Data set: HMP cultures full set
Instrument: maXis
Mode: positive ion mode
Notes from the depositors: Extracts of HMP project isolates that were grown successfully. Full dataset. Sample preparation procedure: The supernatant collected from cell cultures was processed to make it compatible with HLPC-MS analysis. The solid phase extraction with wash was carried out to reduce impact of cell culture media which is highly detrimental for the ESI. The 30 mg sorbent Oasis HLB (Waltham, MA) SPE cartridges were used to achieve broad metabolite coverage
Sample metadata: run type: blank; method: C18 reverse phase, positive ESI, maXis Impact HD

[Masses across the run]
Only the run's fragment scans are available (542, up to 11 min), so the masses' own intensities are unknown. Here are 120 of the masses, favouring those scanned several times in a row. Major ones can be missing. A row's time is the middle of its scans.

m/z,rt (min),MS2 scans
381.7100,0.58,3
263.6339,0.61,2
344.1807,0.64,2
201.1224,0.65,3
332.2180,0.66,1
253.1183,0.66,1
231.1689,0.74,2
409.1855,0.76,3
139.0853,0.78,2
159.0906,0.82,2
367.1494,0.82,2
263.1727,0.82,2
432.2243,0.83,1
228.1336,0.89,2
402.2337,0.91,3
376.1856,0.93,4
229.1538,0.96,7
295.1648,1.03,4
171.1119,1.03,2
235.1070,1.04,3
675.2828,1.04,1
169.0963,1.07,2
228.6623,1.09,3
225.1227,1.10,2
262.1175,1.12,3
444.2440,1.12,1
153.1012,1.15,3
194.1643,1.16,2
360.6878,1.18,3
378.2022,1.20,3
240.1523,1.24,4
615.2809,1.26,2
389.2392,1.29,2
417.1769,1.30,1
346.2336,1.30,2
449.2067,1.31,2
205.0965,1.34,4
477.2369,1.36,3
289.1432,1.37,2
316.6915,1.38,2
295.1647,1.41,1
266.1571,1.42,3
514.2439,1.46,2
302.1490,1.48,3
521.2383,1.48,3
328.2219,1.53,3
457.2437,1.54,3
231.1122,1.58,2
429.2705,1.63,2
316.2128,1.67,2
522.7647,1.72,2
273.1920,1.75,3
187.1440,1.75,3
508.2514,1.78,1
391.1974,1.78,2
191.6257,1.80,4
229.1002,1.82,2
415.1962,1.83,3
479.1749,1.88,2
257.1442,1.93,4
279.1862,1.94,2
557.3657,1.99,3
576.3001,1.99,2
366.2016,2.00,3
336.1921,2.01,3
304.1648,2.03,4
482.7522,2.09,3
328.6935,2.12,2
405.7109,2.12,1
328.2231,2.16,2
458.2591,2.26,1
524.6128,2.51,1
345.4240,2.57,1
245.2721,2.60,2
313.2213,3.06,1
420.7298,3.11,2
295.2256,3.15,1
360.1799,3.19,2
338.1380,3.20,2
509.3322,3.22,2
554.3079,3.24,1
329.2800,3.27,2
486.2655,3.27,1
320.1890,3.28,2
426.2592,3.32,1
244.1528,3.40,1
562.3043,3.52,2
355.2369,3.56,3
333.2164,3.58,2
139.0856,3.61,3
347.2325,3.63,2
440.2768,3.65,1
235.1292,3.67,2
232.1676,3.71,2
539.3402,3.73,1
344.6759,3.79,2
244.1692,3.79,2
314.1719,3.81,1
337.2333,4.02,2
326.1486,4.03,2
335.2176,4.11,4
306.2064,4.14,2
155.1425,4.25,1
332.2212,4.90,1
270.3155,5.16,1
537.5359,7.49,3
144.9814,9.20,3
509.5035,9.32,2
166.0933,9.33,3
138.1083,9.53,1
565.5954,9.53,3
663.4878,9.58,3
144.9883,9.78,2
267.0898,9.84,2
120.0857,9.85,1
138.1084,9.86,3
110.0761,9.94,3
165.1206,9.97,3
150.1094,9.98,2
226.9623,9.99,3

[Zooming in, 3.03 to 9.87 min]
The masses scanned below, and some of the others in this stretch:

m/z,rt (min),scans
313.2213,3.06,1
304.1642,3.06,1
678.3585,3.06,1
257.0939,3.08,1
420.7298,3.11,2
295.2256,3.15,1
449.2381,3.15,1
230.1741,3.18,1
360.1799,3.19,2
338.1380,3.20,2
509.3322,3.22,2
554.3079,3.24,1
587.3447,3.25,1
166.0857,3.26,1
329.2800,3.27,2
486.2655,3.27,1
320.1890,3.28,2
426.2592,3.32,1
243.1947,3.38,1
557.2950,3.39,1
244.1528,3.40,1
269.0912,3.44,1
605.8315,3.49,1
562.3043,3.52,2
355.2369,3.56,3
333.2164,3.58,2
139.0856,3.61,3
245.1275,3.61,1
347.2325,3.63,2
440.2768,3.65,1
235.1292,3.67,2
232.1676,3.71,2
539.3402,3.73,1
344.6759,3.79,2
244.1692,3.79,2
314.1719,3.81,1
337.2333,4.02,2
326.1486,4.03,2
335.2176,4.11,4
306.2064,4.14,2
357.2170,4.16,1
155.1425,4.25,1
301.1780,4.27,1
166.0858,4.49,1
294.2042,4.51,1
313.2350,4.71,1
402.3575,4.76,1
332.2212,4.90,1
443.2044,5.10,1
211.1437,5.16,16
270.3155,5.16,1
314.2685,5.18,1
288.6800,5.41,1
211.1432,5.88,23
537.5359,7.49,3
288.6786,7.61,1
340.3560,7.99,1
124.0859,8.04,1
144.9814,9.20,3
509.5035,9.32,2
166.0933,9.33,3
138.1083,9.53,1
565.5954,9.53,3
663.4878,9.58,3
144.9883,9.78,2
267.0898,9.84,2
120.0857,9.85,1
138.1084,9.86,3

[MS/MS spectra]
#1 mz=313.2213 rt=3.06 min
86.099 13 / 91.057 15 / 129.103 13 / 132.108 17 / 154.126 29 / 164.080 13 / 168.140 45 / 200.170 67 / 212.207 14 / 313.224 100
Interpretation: No confident formula. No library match.

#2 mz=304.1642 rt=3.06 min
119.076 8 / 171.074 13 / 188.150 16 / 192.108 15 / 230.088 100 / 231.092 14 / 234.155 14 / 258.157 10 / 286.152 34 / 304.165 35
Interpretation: Precursor loses H2O to 286.152, CH2O2 to 258.157. No confident formula. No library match.

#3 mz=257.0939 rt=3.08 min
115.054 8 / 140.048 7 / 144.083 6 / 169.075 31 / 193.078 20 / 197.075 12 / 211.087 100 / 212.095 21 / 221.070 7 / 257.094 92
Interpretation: Precursor loses CH2O2 to 211.087, CH2O2 + H2O to 193.078. Formula candidates: C11H17N2O3S+, score 0.64; C12H18O4P+, score 0.15; C13H18ClO3+, score 0.12. The first would be C11H16N2O3S as [M+H]+. Under C11H17N2O3S+: assigned ions: 211.087 C10H15N2OS+, 193.078 C10H13N2S+, 169.075 C11H9N2+, 144.083 C7H14NS+, 140.048 C10H6N+, 115.054 C9H7+. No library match.

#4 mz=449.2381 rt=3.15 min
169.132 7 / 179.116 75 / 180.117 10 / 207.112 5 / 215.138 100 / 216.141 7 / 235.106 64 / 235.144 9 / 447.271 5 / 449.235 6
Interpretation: Likely formula C22H32N4O6 ([M+H]+, ion C22H33N4O6+). Confidence 0.79.
Fragment ions: 169.132: C9H17N2O+; 179.116: C10H15N2O+; 207.112: C11H15N2O2+; 215.138: C10H19N2O3+; 235.106: C12H15N2O3+; 235.144: C18H19+; 449.235: C22H33N4O6+ precursor

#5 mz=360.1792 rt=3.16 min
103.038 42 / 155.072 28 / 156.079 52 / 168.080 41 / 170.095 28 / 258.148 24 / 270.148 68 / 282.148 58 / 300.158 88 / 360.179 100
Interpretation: Likely formula C20H25NO5 ([M+H]+, ion C20H26NO5+). Confidence 0.95.
Fragment ions: 103.038: C4H7O3+; 155.072: C11H9N+•; 156.079: C11H10N+; 168.080: C12H10N+; 170.095: C12H12N+; 258.148: C16H20NO2+; 270.148: C17H20NO2+; 282.148: C18H20NO2+; 300.158: C18H22NO3+; 360.179: C20H26NO5+ precursor

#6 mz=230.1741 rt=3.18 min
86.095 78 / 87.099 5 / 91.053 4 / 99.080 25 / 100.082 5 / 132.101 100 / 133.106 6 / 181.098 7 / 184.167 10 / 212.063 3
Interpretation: Likely formula C12H23NO3 ([M+H]+, ion C12H24NO3+). Confidence 1.00. Likely class: Carboxylic acids and derivatives.
Fragment ions: 86.095: C5H12N+; 99.080: C6H11O+; 132.101: C6H14NO2+; 184.167: C11H22NO+

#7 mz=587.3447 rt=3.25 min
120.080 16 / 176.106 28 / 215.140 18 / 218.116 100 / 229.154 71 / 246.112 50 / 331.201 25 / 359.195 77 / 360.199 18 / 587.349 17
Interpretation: Likely formula C31H46N4O7 ([M+H]+, ion C31H47N4O7+). Confidence 0.72.
Fragment ions: 120.080: C8H10N+; 176.106: C11H14NO+; 215.140: C13H17N3+•; 218.116: C13H16NO2+; 229.154: C11H21N2O3+; 246.112: C14H16NO3+; 359.195: C20H27N2O4+

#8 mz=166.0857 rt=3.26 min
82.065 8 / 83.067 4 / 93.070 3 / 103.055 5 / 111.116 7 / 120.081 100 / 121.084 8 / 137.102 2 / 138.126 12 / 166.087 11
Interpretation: Ion formula C9H12NO2+; adduct and structure open. Confidence 1.00.
Fragment ions: 82.065: C5H8N+; 120.081: C8H10N+; 166.087: C9H12NO2+ precursor

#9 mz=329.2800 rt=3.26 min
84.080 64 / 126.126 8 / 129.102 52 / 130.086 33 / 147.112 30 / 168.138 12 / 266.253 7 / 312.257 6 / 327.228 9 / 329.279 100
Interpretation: Level 3: C18H36N2O3 | [M+H]+ | Lys-C12:0 or isomer | CCCCCCCCCCCC(=O)NC(CCCCN)C(=O)O The spectrum does not place double bonds or branches.
Fragment ions: 84.080: C5H10N+; 129.102: C6H13N2O+; 130.086: C6H12NO2+; 147.112: C6H15N2O2+; 329.279: C18H37N2O3+ precursor

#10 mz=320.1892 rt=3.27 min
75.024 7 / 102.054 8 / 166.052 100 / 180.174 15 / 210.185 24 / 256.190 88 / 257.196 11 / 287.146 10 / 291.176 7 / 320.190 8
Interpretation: Likely formula C15H29NO4S ([M+H]+, ion C15H30NO4S+). Confidence 0.98. Likely class: Carboxylic acids and derivatives.
Fragment ions: 102.054: C4H8NO2+; 166.052: C5H12NO3S+; 180.174: C12H22N+; 210.185: C13H24NO+; 256.190: C14H26NO3+; 320.190: C15H30NO4S+ precursor
Candidates for C15H29NO4S [M+H]+, with the chance of each: 2-(decanoylamino)-4-methylsulfinylbutanoic acid, CCCCCCCCCC(=O)NC(CCS(C)=O)C(=O)O (in silico): 0.16; other: 0.84

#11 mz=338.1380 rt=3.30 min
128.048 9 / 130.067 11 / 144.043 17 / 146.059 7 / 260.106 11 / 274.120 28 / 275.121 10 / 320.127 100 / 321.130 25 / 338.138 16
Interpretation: Ion formula C20H20NO4+; adduct and structure open. Confidence 0.98.
Fragment ions: 128.048: C9H6N+; 144.043: C9H6NO+; 146.059: C9H8NO+; 260.106: C18H14NO+; 274.120: C19H16NO+; 320.127: C20H18NO3+; 338.138: C20H20NO4+ precursor

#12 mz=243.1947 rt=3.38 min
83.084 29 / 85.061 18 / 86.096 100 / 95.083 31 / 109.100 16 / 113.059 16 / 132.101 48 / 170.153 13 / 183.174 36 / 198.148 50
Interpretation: By mass alone: 109.100 C8H13+, 83.084 C6H11+. No confident formula. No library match.

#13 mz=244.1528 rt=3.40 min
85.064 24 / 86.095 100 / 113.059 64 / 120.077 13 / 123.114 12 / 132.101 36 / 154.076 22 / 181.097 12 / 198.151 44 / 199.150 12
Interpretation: Ion formula C12H22NO4+; adduct and structure open. Confidence 1.00. Likely class: Carboxylic acids and derivatives.
Fragment ions: 85.064: C5H9O+; 86.095: C5H12N+; 113.059: C6H9O2+; 132.101: C6H14NO2+; 154.076: C12H10+•

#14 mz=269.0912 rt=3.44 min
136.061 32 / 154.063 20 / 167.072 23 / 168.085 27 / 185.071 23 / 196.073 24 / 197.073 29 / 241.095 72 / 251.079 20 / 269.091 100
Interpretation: Likely formula C15H12N2O3 ([M+H]+, ion C15H13N2O3+).

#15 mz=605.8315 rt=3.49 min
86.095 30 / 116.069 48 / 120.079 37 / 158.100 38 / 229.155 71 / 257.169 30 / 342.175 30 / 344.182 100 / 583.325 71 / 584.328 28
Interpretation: By mass alone: 120.079 C8H10N+, 116.069 C5H10NO2+, 86.095 C5H12N+. No confident formula. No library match.

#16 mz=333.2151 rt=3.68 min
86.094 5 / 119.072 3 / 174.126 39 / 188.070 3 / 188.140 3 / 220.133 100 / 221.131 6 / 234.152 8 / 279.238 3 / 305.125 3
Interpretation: Likely formula C19H28N2O3 ([M+H]+, ion C19H29N2O3+). A better scan would help confirm this. Confidence 0.72.
Fragment ions: 174.126: C12H16N+; 220.133: C13H18NO2+; 221.131: C17H17+

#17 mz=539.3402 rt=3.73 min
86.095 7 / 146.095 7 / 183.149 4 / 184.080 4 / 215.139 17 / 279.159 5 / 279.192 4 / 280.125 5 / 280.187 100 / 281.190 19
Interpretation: By mass alone: 146.095 C10H12N+, 86.095 C5H12N+. No confident formula. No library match.

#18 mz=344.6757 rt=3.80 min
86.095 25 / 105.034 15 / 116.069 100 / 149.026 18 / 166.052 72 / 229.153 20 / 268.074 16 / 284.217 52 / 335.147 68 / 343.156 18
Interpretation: By mass alone: 116.069 C5H10NO2+, 86.095 C5H12N+. No confident formula. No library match.

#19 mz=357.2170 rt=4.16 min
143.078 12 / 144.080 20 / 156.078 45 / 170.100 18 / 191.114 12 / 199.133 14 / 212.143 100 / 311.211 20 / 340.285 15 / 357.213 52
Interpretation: Likely formula C21H28N2O3 ([M+H]+, ion C21H29N2O3+). Confidence 0.82.
Fragment ions: 144.080: C10H10N+; 199.133: C11H19O3+; 212.143: C15H18N+; 311.211: C20H27N2O+; 357.213: C21H29N2O3+ precursor

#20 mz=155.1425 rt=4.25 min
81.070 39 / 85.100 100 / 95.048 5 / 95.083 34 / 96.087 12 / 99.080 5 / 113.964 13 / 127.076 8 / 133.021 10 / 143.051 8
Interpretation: Tentative composition C10H19O+. This ion alone may not settle the call. Confidence 0.75.
Fragment ions: 81.070: C6H9+; 85.100: C6H13+; 99.080: C6H11O+

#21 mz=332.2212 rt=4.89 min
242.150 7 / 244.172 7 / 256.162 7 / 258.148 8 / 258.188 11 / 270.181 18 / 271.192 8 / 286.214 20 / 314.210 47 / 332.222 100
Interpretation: Precursor loses CH2O2 to 286.214. Formula candidates: C20H30NO3+, score 0.96. The first would be C20H29NO3 as [M+H]+. Under C20H30NO3+: fragments: 314.210 C20H28NO2+, 286.214 C19H28NO+, 270.181 C18H24NO+, 258.148 C16H20NO2+. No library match.

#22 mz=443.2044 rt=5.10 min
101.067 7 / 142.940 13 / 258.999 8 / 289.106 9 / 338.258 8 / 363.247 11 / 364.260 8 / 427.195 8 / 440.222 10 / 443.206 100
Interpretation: No confident formula. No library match.

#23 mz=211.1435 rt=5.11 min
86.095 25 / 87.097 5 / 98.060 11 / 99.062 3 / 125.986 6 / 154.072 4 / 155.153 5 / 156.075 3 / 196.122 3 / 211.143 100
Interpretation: Likely formula C11H18N2O2 ([M+H]+, ion C11H19N2O2+). Confidence 0.90. Likely class: Carboxylic acids and derivatives.
Fragment ions: 86.095: C5H12N+; 98.060: C5H8NO+; 154.072: C7H10N2O2+•; 155.153: C9H19N2+; 211.143: C11H19N2O2+ precursor

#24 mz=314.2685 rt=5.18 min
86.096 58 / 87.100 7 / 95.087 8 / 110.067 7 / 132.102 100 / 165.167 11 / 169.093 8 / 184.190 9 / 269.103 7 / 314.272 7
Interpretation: [M+H]+ of C18H35NO3; a weak lead is 2-(dodecanoylamino)-4-methylpentanoic acid, CCCCCCCCCCCC(=O)NC(CC(C)C)C(=O)O or something close to it. A better scan would help confirm this. Confidence 0.54.
Fragment ions: 86.096: C5H12N+; 132.102: C6H14NO2+
Candidates for C18H35NO3 [M+H]+, with the chance of each: 2-(dodecanoylamino)-4-methylpentanoic acid, CCCCCCCCCCCC(=O)NC(CC(C)C)C(=O)O: 0.29; 2-(dodecanoylamino)hexanoic acid, CCCCCCCCCCCC(=O)NC(CCCC)C(=O)O: 0.06; 2-(dodecanoylamino)-3-methylpentanoic acid, CCCCCCCCCCCC(=O)NC(C(=O)O)C(C)CC: 0.05; other: 0.60

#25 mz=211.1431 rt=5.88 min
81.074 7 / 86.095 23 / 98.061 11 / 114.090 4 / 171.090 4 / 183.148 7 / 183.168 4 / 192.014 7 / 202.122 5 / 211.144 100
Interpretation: Ion formula C11H19N2O2+; adduct and structure open. Confidence 0.92.
Fragment ions: 86.095: C5H12N+; 114.090: C6H12NO+; 183.148: C10H19N2O+; 211.144: C11H19N2O2+ precursor
Candidates for C11H18N2O2 [M+H]+, with the chance of each: Cyclo(proline-leucine), CC(C)CC1NC(=O)C2CCCN2C1=O: 0.11; CCCCC1NC(=O)C2CCCN2C1=O: 0.09; other: 0.80

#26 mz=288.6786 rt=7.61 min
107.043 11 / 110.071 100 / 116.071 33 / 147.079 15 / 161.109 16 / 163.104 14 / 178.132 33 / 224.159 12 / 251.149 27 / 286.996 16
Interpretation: No confident formula. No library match.

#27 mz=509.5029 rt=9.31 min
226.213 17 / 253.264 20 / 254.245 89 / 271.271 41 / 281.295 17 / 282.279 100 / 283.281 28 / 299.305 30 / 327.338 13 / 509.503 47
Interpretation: Likely formula C32H64N2O2 ([M+H]+, ion C32H65N2O2+). Confidence 0.94. Likely class: Fatty Acyls.
Fragment ions: 253.264: C16H33N2+; 254.245: C16H32NO+; 271.271: C16H35N2O+; 281.295: C18H37N2+; 282.279: C18H36NO+; 299.305: C18H39N2O+; 509.503: C32H65N2O2+ precursor
Candidates for C32H64N2O2 [M+H]+, with the chance of each: N-[2-(tetradecanoylamino)ethyl]hexadecanamide, CCCCCCCCCCCCCCCC(=O)NCCNC(=O)CCCCCCCCCCCCC: 0.50; other: 0.50

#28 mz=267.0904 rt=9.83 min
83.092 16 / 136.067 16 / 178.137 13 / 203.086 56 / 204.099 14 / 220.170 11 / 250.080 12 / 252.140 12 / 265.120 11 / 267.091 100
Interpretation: No confident formula. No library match.

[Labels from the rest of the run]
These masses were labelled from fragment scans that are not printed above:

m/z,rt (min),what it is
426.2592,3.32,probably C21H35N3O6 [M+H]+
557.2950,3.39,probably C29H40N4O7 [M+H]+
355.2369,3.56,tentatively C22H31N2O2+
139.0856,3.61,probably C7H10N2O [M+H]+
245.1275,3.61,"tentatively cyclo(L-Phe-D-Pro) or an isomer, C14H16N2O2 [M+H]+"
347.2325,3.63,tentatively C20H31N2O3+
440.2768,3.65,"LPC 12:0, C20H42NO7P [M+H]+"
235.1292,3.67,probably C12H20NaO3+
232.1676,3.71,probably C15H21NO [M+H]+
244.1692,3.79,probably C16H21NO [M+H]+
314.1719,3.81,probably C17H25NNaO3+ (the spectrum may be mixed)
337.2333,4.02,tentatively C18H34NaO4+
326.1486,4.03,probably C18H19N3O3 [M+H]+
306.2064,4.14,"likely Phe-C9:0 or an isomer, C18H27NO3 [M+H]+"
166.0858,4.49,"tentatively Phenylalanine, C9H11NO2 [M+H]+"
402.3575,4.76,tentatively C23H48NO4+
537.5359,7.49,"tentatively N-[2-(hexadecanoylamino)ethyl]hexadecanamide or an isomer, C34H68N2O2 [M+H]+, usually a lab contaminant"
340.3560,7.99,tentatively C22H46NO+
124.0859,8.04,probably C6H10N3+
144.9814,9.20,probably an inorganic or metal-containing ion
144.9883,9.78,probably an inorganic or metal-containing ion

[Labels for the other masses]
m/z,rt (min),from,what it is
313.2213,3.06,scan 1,no label
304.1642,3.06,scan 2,no label
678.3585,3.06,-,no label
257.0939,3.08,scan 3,no label
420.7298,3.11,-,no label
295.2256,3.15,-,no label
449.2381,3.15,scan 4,probably C22H32N4O6 [M+H]+
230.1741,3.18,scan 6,probably C12H23NO3 [M+H]+
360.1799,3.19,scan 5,probably C20H25NO5 [M+H]+
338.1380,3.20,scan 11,C20H20NO4+
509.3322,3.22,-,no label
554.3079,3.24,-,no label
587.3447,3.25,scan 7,probably C31H46N4O7 [M+H]+
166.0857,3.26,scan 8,C9H12NO2+
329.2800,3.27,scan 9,"tentatively Lys-C12:0 or an isomer, C18H36N2O3 [M+H]+"
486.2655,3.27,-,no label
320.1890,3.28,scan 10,probably C15H29NO4S [M+H]+
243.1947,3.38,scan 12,no label
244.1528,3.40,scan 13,C12H22NO4+
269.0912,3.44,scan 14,probably C15H12N2O3 [M+H]+
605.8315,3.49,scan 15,no label
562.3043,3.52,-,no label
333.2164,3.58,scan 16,probably C19H28N2O3 [M+H]+
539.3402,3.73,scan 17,no label
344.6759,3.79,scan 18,no label
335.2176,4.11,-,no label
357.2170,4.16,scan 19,probably C21H28N2O3 [M+H]+
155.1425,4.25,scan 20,tentatively C10H19O+
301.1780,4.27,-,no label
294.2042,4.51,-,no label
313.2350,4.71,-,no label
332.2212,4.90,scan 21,no label
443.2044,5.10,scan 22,no label
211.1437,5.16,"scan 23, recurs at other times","probably C11H18N2O2 [M+H]+ (perhaps background, or a peak's tail)"
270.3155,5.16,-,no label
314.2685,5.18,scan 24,"tentatively 2-(dodecanoylamino)-4-methylpentanoic acid or an isomer, C18H35NO3 [M+H]+"
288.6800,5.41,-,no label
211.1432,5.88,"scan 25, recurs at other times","C11H19N2O2+ (perhaps background, or a peak's tail)"
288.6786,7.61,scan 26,no label
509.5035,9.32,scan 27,probably C32H64N2O2 [M+H]+
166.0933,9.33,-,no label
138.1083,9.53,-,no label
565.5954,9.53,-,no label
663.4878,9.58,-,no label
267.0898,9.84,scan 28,no label
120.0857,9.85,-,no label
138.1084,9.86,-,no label